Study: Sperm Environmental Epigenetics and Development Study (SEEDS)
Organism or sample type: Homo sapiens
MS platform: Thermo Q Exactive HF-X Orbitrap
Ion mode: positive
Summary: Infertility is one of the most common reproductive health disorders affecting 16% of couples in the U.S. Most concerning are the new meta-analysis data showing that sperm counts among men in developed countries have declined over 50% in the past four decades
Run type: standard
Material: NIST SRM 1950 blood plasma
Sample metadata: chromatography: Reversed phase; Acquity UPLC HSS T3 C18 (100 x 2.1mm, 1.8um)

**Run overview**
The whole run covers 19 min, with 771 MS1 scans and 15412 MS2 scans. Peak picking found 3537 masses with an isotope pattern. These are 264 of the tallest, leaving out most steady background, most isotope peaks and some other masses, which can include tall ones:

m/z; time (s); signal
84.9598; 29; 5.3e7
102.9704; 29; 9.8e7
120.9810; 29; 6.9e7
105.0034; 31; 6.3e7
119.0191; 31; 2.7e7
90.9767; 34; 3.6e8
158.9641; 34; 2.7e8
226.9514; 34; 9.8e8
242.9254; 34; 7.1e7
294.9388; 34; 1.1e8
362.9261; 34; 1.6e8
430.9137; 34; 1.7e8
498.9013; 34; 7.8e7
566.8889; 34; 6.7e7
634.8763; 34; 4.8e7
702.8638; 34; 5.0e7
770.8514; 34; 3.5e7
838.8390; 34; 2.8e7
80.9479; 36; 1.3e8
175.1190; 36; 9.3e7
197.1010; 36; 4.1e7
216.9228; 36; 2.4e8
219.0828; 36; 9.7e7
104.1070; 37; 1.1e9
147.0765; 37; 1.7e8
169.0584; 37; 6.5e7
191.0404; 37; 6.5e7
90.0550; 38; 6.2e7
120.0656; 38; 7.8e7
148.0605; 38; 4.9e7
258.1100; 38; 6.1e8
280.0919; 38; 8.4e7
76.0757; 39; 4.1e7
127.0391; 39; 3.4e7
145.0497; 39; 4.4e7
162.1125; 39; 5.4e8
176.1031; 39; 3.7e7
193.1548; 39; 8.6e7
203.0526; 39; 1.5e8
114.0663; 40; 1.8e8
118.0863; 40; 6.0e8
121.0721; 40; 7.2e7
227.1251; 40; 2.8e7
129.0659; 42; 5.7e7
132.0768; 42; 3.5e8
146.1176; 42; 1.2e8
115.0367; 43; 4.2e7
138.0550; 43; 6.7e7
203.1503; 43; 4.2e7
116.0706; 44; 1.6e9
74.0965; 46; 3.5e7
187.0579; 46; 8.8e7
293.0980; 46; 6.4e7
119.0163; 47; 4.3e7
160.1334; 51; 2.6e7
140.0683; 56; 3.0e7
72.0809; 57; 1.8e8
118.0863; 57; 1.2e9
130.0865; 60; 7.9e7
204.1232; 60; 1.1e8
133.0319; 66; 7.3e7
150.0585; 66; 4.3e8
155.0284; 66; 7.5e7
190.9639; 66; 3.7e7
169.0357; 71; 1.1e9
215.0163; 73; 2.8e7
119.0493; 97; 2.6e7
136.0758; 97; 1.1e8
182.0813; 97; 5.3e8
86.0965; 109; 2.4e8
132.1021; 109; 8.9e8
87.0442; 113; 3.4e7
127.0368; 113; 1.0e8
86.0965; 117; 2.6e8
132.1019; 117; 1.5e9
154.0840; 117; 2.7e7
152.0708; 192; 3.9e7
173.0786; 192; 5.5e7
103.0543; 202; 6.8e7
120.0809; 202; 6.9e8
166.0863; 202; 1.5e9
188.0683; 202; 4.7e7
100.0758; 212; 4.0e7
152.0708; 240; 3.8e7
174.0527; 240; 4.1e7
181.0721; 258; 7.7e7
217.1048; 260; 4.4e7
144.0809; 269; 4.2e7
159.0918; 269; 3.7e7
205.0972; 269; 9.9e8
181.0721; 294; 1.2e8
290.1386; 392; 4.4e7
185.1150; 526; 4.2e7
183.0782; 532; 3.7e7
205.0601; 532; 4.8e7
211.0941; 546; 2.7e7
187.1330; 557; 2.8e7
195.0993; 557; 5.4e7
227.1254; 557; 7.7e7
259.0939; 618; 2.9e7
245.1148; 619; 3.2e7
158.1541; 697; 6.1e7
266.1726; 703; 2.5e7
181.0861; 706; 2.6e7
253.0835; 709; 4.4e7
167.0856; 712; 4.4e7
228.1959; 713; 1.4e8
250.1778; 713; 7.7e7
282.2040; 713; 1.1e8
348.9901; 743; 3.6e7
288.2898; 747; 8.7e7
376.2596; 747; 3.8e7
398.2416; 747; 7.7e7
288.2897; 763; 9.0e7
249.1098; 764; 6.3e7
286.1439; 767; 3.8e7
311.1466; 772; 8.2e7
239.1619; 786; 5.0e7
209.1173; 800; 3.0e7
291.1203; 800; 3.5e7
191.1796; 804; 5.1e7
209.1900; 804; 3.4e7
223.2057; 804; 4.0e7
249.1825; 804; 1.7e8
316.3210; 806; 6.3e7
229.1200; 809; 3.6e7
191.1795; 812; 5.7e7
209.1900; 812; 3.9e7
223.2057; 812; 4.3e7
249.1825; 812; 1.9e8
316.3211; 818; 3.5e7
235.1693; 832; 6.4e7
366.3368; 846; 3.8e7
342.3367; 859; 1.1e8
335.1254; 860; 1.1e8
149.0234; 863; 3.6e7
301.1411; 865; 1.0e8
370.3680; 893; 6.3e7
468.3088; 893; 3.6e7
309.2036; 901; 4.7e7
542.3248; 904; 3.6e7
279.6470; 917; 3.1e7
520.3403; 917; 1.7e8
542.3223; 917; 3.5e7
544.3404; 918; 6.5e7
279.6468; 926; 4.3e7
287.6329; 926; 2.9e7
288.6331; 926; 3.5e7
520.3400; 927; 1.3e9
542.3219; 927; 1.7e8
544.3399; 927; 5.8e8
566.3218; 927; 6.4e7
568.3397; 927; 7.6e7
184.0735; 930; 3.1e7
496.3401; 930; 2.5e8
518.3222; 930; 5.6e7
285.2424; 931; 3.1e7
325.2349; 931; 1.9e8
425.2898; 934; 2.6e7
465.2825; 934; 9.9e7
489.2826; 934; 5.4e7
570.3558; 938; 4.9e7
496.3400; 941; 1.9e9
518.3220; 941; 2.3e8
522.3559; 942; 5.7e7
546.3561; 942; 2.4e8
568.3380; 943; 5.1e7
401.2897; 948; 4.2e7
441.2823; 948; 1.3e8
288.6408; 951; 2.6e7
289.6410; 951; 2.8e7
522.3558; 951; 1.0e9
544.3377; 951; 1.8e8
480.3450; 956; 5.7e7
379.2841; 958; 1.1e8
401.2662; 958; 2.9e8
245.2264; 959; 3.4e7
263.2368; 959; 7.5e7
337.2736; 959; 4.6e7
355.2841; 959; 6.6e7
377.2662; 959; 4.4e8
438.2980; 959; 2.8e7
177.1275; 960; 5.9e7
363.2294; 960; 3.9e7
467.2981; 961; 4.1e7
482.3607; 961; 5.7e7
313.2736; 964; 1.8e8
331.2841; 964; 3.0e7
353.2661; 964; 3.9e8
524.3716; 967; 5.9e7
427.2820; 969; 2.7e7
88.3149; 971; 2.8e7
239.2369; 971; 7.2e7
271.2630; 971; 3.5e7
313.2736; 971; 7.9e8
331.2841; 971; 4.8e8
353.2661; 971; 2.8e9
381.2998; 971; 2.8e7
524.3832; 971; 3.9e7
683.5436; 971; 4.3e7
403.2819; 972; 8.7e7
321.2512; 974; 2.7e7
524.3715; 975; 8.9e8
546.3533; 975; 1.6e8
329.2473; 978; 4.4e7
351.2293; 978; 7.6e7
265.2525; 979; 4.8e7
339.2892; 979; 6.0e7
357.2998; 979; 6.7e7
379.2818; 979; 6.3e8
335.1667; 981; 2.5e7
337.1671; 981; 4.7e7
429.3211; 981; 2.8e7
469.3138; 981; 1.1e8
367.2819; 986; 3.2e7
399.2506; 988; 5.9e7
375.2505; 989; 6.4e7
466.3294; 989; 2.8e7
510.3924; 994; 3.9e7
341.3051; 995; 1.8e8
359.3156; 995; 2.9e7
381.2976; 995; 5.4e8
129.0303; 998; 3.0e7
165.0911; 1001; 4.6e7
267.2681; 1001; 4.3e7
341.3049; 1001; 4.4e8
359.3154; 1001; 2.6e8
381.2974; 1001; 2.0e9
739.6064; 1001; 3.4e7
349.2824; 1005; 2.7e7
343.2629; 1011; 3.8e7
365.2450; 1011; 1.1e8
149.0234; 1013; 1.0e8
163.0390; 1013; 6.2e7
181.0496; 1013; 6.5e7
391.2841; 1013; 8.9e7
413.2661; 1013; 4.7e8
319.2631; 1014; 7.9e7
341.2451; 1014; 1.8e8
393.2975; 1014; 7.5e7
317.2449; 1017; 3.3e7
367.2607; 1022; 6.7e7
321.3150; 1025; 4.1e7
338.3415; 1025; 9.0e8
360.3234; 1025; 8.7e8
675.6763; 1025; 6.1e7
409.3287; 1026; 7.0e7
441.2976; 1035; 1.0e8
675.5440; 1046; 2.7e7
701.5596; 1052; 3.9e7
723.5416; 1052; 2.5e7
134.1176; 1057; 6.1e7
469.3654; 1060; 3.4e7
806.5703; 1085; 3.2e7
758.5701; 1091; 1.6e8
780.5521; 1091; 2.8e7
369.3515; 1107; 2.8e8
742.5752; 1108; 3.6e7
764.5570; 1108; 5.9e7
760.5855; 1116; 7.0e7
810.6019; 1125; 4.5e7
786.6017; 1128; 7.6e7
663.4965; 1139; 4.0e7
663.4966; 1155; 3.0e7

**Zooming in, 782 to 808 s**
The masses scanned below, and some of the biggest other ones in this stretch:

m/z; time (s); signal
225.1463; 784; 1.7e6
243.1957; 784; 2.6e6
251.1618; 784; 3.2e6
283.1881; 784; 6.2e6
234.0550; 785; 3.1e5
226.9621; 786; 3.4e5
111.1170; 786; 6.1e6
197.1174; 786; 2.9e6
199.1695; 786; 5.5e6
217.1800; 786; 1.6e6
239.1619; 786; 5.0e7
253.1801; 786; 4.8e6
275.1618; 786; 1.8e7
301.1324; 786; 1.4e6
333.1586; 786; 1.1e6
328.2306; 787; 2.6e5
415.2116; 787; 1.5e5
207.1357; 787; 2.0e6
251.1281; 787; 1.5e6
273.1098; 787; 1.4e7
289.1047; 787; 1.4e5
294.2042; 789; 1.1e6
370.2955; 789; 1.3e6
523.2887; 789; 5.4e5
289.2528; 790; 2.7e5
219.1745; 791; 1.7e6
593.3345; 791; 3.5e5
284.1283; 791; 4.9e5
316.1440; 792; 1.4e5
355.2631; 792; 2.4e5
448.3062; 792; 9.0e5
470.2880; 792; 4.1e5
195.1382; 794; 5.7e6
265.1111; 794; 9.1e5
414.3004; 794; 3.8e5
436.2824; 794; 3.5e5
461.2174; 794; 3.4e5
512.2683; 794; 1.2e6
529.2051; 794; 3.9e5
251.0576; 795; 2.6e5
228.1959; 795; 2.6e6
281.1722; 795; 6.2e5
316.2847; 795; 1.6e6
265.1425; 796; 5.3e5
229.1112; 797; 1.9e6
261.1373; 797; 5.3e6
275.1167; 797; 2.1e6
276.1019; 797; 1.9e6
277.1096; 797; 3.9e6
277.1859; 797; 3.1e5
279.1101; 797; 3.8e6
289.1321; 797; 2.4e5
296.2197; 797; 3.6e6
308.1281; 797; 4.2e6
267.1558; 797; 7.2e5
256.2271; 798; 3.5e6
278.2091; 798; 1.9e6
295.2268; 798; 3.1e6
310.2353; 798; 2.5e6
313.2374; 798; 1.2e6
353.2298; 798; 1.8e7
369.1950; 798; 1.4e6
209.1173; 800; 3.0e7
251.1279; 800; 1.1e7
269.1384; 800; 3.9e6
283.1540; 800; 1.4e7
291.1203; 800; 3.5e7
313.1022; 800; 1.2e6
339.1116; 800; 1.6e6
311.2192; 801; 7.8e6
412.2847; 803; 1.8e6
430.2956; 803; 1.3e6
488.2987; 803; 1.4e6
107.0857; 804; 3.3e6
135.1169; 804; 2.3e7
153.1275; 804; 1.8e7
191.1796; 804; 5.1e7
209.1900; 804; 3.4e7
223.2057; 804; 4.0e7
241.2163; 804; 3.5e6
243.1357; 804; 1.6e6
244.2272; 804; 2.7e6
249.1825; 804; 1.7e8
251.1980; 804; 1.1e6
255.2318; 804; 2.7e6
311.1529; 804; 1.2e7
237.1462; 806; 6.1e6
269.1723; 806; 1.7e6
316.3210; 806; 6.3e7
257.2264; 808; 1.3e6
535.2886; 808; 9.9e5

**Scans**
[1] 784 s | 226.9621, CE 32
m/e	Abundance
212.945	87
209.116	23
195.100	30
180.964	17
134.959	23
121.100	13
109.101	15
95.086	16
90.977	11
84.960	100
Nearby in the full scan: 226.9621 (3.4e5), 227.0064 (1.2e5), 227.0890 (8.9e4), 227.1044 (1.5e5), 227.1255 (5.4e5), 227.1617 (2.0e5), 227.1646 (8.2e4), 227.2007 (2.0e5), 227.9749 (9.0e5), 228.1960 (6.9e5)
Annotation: Unassigned. The spectrum may be mixed.

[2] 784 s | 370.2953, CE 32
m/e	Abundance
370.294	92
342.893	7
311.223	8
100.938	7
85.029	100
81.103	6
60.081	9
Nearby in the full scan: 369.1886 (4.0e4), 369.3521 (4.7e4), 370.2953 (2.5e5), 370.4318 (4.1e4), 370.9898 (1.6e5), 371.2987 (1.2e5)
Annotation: acylcarnitine; CAR 14:1; C21H39NO4; [M+H]+.
Peak assignments: m/z 370.294 C21H40NO4+ precursor; m/z 85.029 C4H5O2+; m/z 60.081 C3H10N+

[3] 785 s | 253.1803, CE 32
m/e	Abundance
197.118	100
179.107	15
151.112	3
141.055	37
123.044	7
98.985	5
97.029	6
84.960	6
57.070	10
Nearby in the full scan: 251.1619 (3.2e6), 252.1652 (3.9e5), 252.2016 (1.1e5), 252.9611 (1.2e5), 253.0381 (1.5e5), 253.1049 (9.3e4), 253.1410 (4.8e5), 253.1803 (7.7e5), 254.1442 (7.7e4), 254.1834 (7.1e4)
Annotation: Ion C15H25O3+, likely [M+H]+ of C15H24O3; structure open. Confidence 0.94.
Structure candidates for C15H24O3 [M+H]+, most likely first: 5,7-ditert-butyl-8-oxabicyclo[3.2.1]octane-3,6-dione, CC(C)(C)C1C(=O)C2(C(C)(C)C)CC(=O)CC1O2 (0.09); CC(C)(C)CC(=O)C=CC=CC(=O)OC(C)(C)C (in silico) (0.04); something else (0.87)
Peak assignments: m/z 197.118 C11H17O3+ (C4H8 lost); m/z 179.107 C11H15O2+ (C4H10O lost); m/z 141.055 C7H9O3+; m/z 123.044 C7H7O2+; m/z 97.029 C5H5O2+; m/z 57.070 C4H9+

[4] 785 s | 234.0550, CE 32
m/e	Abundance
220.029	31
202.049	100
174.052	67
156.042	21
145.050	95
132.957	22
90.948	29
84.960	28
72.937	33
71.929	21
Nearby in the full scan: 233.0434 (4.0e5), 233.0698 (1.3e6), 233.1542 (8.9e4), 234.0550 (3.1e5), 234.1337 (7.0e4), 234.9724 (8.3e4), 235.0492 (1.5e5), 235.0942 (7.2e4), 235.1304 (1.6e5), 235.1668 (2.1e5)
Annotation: Small ions: 145.050 C6H9O4+.

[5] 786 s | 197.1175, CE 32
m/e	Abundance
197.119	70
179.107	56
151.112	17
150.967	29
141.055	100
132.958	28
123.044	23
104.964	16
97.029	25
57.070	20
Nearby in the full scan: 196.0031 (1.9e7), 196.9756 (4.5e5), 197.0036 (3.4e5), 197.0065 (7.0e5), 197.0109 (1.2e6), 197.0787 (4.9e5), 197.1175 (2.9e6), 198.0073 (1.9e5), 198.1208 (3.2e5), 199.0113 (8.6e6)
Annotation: Ion C11H17O3+, likely [M+H]+ of C11H16O3; structure open. Confidence 0.78. The spectrum may be mixed.
Peak assignments: m/z 197.119 C11H17O3+ precursor; m/z 179.107 C11H15O2+ (H2O lost); m/z 151.112 C10H15O+ (CH2O2 lost); m/z 141.055 C7H9O3+ (C4H8 lost); m/z 123.044 C7H7O2+ (C4H10O lost); m/z 97.029 C5H5O2+; m/z 57.070 C4H9+

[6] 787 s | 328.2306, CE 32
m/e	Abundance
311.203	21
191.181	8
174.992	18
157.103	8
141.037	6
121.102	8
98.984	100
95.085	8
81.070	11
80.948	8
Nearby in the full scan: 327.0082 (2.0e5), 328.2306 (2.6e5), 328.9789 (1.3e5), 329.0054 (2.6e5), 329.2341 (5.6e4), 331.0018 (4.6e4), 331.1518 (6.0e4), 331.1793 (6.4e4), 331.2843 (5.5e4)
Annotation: Losses from the precursor: NH3 to 311.203. Small ions: 121.102 C9H13+, 95.085 C7H11+, 81.070 C6H9+.

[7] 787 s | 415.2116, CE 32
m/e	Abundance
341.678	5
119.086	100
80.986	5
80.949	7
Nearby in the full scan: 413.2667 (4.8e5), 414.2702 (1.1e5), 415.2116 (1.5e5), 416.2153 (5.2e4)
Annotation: Composition C24H31O6+; not identified further. Confidence 0.92.
Peak assignments: m/z 119.086 C9H11+

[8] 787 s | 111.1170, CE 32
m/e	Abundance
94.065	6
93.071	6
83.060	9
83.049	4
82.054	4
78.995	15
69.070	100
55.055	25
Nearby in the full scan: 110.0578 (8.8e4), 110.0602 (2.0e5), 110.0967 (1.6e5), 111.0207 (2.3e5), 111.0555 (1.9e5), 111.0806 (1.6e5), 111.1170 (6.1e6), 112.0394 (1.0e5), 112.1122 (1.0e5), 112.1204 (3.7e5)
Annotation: Composition C8H15+; not identified further. Confidence 1.00.
Structure candidates for C8H16O [M+H-H2O]+, most likely first: Octanal, CCCCCCCC=O (0.18); 1-Octen-3-ol, C=CC(O)CCCCC (0.06); 2-Octen-4-ol, CC=CC(O)CCCC (0.05); 3-Octen-2-ol, CCCCC=CC(C)O (0.04); something else (0.67)
Peak assignments: m/z 69.070 C5H9+ (C3H6 lost); m/z 55.055 C4H7+ (C4H8 lost)

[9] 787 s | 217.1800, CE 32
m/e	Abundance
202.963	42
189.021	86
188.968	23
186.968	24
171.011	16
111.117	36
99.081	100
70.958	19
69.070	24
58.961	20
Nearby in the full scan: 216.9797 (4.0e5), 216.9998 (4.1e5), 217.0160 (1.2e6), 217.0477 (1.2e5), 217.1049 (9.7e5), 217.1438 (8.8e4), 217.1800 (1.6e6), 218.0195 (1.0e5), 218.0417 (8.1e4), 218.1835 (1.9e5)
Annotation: Ion C12H25O3+, likely [M+H]+ of C12H24O3; structure open. The spectrum may be mixed.

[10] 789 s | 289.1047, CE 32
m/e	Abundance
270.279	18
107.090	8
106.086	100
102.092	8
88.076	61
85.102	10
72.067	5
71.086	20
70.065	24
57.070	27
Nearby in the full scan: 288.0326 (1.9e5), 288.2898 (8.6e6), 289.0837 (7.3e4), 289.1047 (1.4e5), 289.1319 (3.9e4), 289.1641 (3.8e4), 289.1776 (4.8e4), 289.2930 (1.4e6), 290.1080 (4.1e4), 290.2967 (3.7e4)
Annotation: Small ions: 106.086 C4H12NO2+, 102.092 C5H12NO+, 88.076 C4H10NO+, 85.102 C6H13+, 71.086 C5H11+, 70.065 C4H8N+, 57.070 C4H9+. Often a marker: 70.065 (proline immonium); isomers are possible. The spectrum may be mixed.

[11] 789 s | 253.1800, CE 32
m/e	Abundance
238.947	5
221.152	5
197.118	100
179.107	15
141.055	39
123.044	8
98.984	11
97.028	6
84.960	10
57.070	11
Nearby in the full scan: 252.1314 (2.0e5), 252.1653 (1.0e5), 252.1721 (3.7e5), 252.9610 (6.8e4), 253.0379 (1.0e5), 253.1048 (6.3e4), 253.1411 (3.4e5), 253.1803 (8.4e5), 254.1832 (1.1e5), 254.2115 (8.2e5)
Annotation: Ion C15H25O3+, likely [M+H]+ of C15H24O3; structure open. Confidence 0.93.
Structure candidates for C15H24O3 [M+H]+, most likely first: 5,7-ditert-butyl-8-oxabicyclo[3.2.1]octane-3,6-dione, CC(C)(C)C1C(=O)C2(C(C)(C)C)CC(=O)CC1O2 (0.09); CC(C)(C)CC(=O)C=CC=CC(=O)OC(C)(C)C (in silico) (0.04); something else (0.87)
Peak assignments: m/z 197.118 C11H17O3+ (C4H8 lost); m/z 179.107 C11H15O2+ (C4H10O lost); m/z 141.055 C7H9O3+; m/z 123.044 C7H7O2+; m/z 97.028 C5H5O2+; m/z 57.070 C4H9+

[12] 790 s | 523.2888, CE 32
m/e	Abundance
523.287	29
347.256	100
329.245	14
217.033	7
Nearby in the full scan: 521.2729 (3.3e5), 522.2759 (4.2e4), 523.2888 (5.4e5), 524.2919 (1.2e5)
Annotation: Ion C26H44NaO9+, likely [M+Na]+ of C26H44O9; structure open. Confidence 0.98.
Peak assignments: m/z 523.287 C26H44NaO9+ precursor; m/z 347.256 C20H36NaO3+; m/z 329.245 C20H34NaO2+; m/z 217.033 C8H9O7+

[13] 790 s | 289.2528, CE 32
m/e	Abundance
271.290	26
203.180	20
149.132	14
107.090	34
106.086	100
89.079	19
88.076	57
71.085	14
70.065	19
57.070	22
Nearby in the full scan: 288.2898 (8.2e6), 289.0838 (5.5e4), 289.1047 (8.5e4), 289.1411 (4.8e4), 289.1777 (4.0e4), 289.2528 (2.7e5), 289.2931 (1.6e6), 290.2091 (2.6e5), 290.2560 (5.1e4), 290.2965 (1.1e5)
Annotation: Small ions: 88.076 C4H10NO+, 71.085 C5H11+, 70.065 C4H8N+, 57.070 C4H9+. Often a marker: 70.065 (proline immonium); isomers are possible. The spectrum may be mixed.

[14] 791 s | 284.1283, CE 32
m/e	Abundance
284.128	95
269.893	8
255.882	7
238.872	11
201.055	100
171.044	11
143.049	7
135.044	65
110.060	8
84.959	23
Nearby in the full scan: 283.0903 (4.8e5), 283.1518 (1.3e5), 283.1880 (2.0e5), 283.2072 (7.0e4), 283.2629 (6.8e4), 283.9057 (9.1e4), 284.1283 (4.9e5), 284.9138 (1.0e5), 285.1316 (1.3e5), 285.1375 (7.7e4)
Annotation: Composition C17H18NO3+; not identified further. Confidence 1.00.
Peak assignments: m/z 284.128 C17H18NO3+ precursor; m/z 201.055 C12H9O3+ (C5H9N lost); m/z 171.044 C11H7O2+; m/z 143.049 C10H7O+; m/z 135.044 C8H7O2+; m/z 110.060 C6H8NO+

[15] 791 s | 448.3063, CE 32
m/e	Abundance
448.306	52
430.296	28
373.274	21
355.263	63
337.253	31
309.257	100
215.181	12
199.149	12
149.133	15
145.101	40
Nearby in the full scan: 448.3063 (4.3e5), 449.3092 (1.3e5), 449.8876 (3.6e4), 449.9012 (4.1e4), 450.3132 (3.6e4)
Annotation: Composition C26H42NO5+; not identified further. Confidence 1.00.
Peak assignments: m/z 448.306 C26H42NO5+ precursor; m/z 430.296 C26H40NO4+ (H2O lost); m/z 373.274 C24H37O3+ (C2H5NO2 lost); m/z 355.263 C24H35O2+ (C2H7NO3 lost); m/z 337.253 C24H33O+; m/z 309.257 C23H33+; m/z 199.149 C15H19+; m/z 149.133 C11H17+; m/z 145.101 C11H13+

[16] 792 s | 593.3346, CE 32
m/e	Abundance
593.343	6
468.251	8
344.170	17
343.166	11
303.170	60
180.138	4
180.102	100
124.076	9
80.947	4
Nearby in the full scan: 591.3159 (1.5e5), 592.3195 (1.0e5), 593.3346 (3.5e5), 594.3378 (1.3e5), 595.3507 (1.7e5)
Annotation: [M+H]+ of C33H44N4O6; best candidate, uncertain: Urobilinogen, CCC1=C(C)C(Cc2[nH]c(Cc3[nH]c(CC4NC(=O)C(C)=C4CC)c(C)c3CCC(=O)O)c(CCC(=O)O)c2C)NC1=O. Confidence 0.70. Class: Tetrapyrroles and derivatives.
Structure candidates for C33H44N4O6 [M+H]+, most likely first: Urobilinogen, CCC1=C(C)C(Cc2[nH]c(Cc3[nH]c(CC4NC(=O)C(C)=C4CC)c(C)c3CCC(=O)O)c(CCC(=O)O)c2C)NC1=O (0.70); CCC1=C(C)C(Cc2[nH]c(Cc3[nH]c(CC4NC(=O)C(CC)=C4C)c(C)c3CCC(=O)O)c(CCC(=O)O)c2C)NC1=O (0.06); something else (0.24)
Peak assignments: m/z 468.251 C26H34N3O5+; m/z 344.170 C14H24N4O6+•; m/z 343.166 C19H23N2O4+; m/z 303.170 C17H23N2O3+; m/z 180.102 C10H14NO2+; m/z 124.076 C7H10NO+

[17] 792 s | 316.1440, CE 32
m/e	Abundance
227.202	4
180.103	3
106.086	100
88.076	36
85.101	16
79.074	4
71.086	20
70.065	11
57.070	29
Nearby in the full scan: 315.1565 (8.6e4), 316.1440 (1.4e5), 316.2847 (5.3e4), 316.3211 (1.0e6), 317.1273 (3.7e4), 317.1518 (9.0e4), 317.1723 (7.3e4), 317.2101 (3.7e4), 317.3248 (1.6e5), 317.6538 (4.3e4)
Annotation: Small ions: 106.086 C4H12NO2+, 88.076 C4H10NO+, 85.101 C6H13+, 71.086 C5H11+, 70.065 C4H8N+, 57.070 C4H9+. The spectrum may be mixed.

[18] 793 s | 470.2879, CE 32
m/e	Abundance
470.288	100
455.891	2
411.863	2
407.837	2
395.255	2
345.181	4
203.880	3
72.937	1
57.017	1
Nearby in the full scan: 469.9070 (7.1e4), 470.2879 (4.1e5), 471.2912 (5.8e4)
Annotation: Composition C26H41NNaO5+; not identified further. This ion alone may not settle the call.

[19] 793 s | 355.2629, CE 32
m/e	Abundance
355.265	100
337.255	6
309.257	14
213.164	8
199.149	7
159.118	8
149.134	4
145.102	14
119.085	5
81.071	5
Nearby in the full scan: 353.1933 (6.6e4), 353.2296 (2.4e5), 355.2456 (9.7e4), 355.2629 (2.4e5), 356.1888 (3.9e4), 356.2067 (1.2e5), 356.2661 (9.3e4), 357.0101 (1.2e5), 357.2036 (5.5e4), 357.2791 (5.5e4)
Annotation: [M+H-2H2O]+ of C24H38O4; a weak lead is 12-Ketolithocholic acid, CC(CCC(=O)O)C1CCC2C3CCC4CC(O)CCC4(C)C3CC(=O)C12C or something close to it. Confidence 0.60. Class: Steroids and steroid derivatives. A better scan would help confirm this.
Structure candidates for C24H38O4 [M+H-2H2O]+, most likely first: 12-Ketolithocholic acid, CC(CCC(=O)O)C1CCC2C3CCC4CC(O)CCC4(C)C3CC(=O)C12C (0.34); 7alpha-hydroxy-3-oxo-5beta-cholan-24-oate, CC(CCC(=O)O)C1CCC2C3C(O)CC4CC(=O)CCC4(C)C3CCC12C (0.07); something else (0.59)
Peak assignments: m/z 355.265 C24H35O2+ precursor; m/z 309.257 C23H33+ (CH2O2 lost); m/z 213.164 C16H21+; m/z 199.149 C15H19+; m/z 145.102 C11H13+; m/z 119.085 C9H11+; m/z 81.071 C6H9+

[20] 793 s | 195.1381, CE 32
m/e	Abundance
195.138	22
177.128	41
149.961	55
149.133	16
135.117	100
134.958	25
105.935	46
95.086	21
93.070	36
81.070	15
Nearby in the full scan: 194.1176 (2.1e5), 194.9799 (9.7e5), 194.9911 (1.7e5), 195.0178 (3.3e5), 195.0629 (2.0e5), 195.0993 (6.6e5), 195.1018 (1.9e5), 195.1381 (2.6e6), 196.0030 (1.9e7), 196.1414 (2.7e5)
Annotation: Composition C12H19O2+; not identified further. Confidence 1.00.
Structure candidates, most likely first: Dihydrojasmonic Acid, CCCCCC1C(=O)CCC1CC(=O)O as [M+H-H2O]+ (0.10); C=C(C)C1CC=C(C)C(OC(C)=O)C1 as [M+H]+ (0.05); something else (0.85)
Peak assignments: m/z 195.138 C12H19O2+ precursor; m/z 177.128 C12H17O+ (H2O lost); m/z 149.133 C11H17+ (CH2O2 lost); m/z 135.117 C10H15+ (C2H4O2 lost); m/z 95.086 C7H11+; m/z 93.070 C7H9+; m/z 81.070 C6H9+

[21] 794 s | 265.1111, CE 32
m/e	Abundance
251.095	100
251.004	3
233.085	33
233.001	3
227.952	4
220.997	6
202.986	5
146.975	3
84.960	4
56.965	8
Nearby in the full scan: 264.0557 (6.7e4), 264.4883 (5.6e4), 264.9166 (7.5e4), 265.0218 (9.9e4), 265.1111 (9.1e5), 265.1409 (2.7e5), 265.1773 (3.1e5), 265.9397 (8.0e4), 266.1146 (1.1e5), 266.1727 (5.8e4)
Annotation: Probably not a sample metabolite as such: calcium adduct ion, CaC13H21O3+. Confidence 0.53.

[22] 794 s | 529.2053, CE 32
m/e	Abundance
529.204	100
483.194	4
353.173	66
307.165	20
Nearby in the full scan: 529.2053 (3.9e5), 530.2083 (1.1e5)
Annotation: Ion formula probably C26H34NaO10+. A better scan would help confirm this. Confidence 0.81.
Peak assignments: m/z 529.204 C26H34NaO10+ precursor; m/z 353.173 C20H26NaO4+

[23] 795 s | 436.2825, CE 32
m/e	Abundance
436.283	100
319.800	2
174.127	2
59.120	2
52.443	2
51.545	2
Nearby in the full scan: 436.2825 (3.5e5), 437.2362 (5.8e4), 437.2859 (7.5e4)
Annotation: Composition C26H39NNaO3+; not identified further. This ion alone may not settle the call.

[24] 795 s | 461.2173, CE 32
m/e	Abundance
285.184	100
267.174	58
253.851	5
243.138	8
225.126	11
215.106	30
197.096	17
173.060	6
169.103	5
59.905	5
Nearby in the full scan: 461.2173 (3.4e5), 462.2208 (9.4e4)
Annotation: Ion C25H33O8+, likely [M+H]+ of C25H32O8; structure open.

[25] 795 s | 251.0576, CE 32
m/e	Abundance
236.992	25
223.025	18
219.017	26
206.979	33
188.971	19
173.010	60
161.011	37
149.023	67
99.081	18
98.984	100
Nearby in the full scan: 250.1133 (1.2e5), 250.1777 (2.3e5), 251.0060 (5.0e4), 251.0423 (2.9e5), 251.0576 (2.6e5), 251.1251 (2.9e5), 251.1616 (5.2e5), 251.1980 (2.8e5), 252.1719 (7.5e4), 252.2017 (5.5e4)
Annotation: Losses from the precursor: C6H6 to 173.010. The spectrum may be mixed.

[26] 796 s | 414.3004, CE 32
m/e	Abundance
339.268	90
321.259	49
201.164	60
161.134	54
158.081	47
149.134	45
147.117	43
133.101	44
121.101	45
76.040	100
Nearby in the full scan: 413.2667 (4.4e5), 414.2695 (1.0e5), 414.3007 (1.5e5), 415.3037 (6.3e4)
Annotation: Composition C26H40NO3+; not identified further. Confidence 1.00. Class: Steroids and steroid derivatives.
Peak assignments: m/z 339.268 C24H35O+ (C2H5NO2 lost); m/z 321.259 C24H33+ (C2H7NO3 lost); m/z 201.164 C15H21+; m/z 158.081 C7H12NO3+; m/z 147.117 C11H15+; m/z 133.101 C10H13+; m/z 121.101 C9H13+; m/z 76.040 C2H6NO2+

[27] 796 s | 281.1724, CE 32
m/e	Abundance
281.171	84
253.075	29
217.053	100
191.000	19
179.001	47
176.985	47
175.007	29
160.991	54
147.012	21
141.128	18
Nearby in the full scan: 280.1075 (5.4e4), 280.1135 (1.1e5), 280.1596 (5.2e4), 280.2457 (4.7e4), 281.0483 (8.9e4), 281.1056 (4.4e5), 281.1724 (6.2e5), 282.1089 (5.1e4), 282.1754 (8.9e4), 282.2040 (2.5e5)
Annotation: Small ions: 141.128 C9H17O+.

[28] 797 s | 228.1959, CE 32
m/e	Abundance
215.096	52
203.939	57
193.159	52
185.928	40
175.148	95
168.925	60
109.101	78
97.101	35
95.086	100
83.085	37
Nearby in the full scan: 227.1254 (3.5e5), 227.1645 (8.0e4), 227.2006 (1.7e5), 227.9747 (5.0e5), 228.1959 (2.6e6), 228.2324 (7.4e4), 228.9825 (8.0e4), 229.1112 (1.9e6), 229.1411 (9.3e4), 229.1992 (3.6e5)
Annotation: Composition C13H26NO2+; not identified further. Confidence 0.99.
Peak assignments: m/z 193.159 C13H21O+ (H2O + NH3 lost); m/z 175.148 C13H19+ (2 H2O + NH3 lost); m/z 109.101 C8H13+; m/z 97.101 C7H13+; m/z 95.086 C7H11+; m/z 83.085 C6H11+

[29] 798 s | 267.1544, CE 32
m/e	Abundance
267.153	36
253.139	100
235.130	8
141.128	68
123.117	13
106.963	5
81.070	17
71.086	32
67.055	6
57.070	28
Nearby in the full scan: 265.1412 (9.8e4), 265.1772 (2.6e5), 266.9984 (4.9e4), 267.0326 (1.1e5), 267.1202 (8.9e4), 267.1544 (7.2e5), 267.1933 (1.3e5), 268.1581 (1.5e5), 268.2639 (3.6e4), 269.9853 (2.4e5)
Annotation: Small ions: 141.128 C9H17O+, 123.117 C9H15+, 81.070 C6H9+, 71.086 C5H11+, 67.055 C5H7+, 57.070 C4H9+. Ranked ion formulas (unconfirmed): C10H23N2O6+, score 0.31.

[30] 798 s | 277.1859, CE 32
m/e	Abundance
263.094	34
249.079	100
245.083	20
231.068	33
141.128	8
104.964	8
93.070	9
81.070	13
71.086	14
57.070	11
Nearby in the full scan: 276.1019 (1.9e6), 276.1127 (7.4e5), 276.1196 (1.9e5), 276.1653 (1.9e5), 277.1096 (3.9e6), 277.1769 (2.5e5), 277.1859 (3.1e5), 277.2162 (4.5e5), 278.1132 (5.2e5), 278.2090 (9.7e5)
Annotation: Small ions: 71.086 C5H11+, 57.070 C4H9+. The spectrum may be mixed.

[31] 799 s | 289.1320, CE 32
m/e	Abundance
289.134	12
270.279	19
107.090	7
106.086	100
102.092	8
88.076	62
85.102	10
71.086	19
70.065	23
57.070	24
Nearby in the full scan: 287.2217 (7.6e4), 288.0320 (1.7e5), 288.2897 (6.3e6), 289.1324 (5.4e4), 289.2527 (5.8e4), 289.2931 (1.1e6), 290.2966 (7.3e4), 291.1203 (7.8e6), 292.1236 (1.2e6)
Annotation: Small ions: 106.086 C4H12NO2+, 102.092 C5H12NO+, 88.076 C4H10NO+, 85.102 C6H13+, 71.086 C5H11+, 70.065 C4H8N+, 57.070 C4H9+. Often a marker: 70.065 (proline immonium); isomers are possible. The spectrum may be mixed.

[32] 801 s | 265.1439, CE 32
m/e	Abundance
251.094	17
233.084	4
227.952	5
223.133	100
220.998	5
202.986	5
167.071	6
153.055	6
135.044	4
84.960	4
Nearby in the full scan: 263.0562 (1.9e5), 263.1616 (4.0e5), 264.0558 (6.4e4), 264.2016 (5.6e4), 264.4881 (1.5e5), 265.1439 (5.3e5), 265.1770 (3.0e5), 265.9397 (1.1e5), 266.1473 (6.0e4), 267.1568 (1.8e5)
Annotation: Ion formula probably C15H21O4+. Confidence 0.60.
Peak assignments: m/z 223.133 C13H19O3+ (C2H2O lost); m/z 167.071 C9H11O3+ (C6H10O lost); m/z 153.055 C8H9O3+

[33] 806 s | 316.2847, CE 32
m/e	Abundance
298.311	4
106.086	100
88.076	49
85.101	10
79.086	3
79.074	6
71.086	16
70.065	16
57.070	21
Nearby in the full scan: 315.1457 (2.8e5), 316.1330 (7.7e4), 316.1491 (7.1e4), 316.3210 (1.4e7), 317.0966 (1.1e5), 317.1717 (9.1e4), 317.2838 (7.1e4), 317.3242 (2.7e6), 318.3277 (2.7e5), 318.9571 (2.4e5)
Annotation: Composition C18H38NO3+; not identified further. Confidence 1.00.
Structure candidates for C18H37NO3 [M+H]+, most likely first: N,N-bis(2-hydroxyethyl)tetradecanamide, CCCCCCCCCCCCCC(=O)N(CCO)CCO (0.25); something else (0.75)
Peak assignments: m/z 106.086 C4H12NO2+; m/z 88.076 C4H10NO+; m/z 85.101 C6H13+; m/z 71.086 C5H11+; m/z 70.065 C4H8N+; m/z 57.070 C4H9+

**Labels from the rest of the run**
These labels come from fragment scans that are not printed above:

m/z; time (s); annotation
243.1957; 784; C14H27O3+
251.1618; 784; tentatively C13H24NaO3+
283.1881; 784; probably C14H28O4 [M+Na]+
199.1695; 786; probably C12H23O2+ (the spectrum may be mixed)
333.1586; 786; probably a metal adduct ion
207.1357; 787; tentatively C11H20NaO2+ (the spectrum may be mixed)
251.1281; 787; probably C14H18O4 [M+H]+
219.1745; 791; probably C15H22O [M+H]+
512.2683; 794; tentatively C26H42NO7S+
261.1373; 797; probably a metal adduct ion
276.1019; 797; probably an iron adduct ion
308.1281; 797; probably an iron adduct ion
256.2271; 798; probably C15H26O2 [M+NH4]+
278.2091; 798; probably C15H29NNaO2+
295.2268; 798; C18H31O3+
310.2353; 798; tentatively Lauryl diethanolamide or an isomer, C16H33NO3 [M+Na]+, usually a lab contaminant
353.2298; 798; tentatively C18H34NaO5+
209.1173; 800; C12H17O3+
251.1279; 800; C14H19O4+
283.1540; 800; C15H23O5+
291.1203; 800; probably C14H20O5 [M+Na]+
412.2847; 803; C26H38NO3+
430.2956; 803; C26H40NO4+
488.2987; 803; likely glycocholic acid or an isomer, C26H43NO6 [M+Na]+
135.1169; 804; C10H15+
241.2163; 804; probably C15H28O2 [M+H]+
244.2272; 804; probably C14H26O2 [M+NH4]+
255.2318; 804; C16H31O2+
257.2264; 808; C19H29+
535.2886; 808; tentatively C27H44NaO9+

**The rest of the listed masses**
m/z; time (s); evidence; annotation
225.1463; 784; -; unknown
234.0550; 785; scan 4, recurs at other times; unknown (perhaps background, or a peak's tail)
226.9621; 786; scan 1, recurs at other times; unknown (perhaps background, or a peak's tail)
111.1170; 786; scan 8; C8H15+
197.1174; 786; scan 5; probably C11H16O3 [M+H]+ (the spectrum may be mixed)
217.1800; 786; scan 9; probably C12H24O3 [M+H]+ (the spectrum may be mixed)
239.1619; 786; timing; probably [M+Na]+ of the molecule that gives 217.1800 (C12H24O3)
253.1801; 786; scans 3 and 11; probably C15H24O3 [M+H]+
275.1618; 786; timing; probably [M+Na]+ of the molecule that gives 253.1801 (C15H24O3)
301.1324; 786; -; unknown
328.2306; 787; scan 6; unknown
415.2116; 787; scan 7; C24H31O6+
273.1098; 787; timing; probably [M+Na]+ of the molecule that gives 251.1281 (C14H18O4)
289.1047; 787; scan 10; unknown
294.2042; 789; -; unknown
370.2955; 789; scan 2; CAR 14:1, C21H39NO4 [M+H]+
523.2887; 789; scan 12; probably C26H44O9 [M+Na]+
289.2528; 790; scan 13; unknown
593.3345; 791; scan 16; tentatively Urobilinogen, C33H44N4O6 [M+H]+
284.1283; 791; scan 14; C17H18NO3+
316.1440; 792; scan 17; unknown
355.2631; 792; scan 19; tentatively 12-Ketolithocholic acid or an isomer, C24H38O4 [M+H-2H2O]+
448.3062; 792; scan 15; C26H42NO5+
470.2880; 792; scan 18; probably C26H41NNaO5+
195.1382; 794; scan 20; C12H19O2+
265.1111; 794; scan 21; probably a calcium adduct ion
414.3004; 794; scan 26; C26H40NO3+
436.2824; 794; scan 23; probably C26H39NNaO3+
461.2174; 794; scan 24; probably C25H32O8 [M+H]+
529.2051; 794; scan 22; tentatively C26H34NaO10+
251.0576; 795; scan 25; unknown
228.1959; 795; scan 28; C13H26NO2+
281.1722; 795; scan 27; unknown
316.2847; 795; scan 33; C18H38NO3+
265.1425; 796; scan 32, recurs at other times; tentatively C15H21O4+ (perhaps background, or a peak's tail)
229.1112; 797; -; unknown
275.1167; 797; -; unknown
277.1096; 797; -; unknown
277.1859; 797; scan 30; unknown
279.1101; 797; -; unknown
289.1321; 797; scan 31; unknown
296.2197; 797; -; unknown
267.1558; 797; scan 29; unknown
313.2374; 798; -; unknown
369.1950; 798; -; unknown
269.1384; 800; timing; probably [M+H]+ of the molecule that gives 291.1203 (C14H20O5)
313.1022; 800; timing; probably [M+2Na-H]+ of the molecule that gives 291.1203 (C14H20O5)
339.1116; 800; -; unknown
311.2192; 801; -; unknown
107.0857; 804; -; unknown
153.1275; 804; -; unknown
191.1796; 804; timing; probably [M+H-2H2O]+ of the molecule that gives 244.2272 (C14H26O2)
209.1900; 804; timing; probably [M+H-H2O]+ of the molecule that gives 244.2272 (C14H26O2)
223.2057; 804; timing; probably [M+H-H2O]+ of the molecule that gives 241.2163 (C15H28O2)
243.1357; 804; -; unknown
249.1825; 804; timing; probably [M+Na]+ of the molecule that gives 244.2272 (C14H26O2)
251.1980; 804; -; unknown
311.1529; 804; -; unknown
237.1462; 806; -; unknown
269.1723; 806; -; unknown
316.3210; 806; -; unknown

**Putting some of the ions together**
- At 786 s, 2 masses probably come from one molecule, C15H24O3: 253.1801 [M+H]+ and 275.1618 [M+Na]+.
- At 786 s, 2 masses probably come from one molecule, C12H24O3: 217.1800 [M+H]+ and 239.1619 [M+Na]+.
- At 787 s, 2 masses probably come from one molecule, C14H18O4: 251.1281 [M+H]+ and 273.1098 [M+Na]+.
- At 800 s, 3 masses probably come from one molecule, C14H20O5: 291.1203 [M+Na]+, 269.1384 [M+H]+ and 313.1022 [M+2Na-H]+.
- At 804 s, 2 masses probably come from one molecule, C15H28O2: 241.2163 [M+H]+ and 223.2057 [M+H-H2O]+.
- At 804 s, 4 masses probably come from one molecule, C14H26O2: 244.2272 [M+NH4]+, 249.1825 [M+Na]+, 209.1900 [M+H-H2O]+ and 191.1796 [M+H-2H2O]+.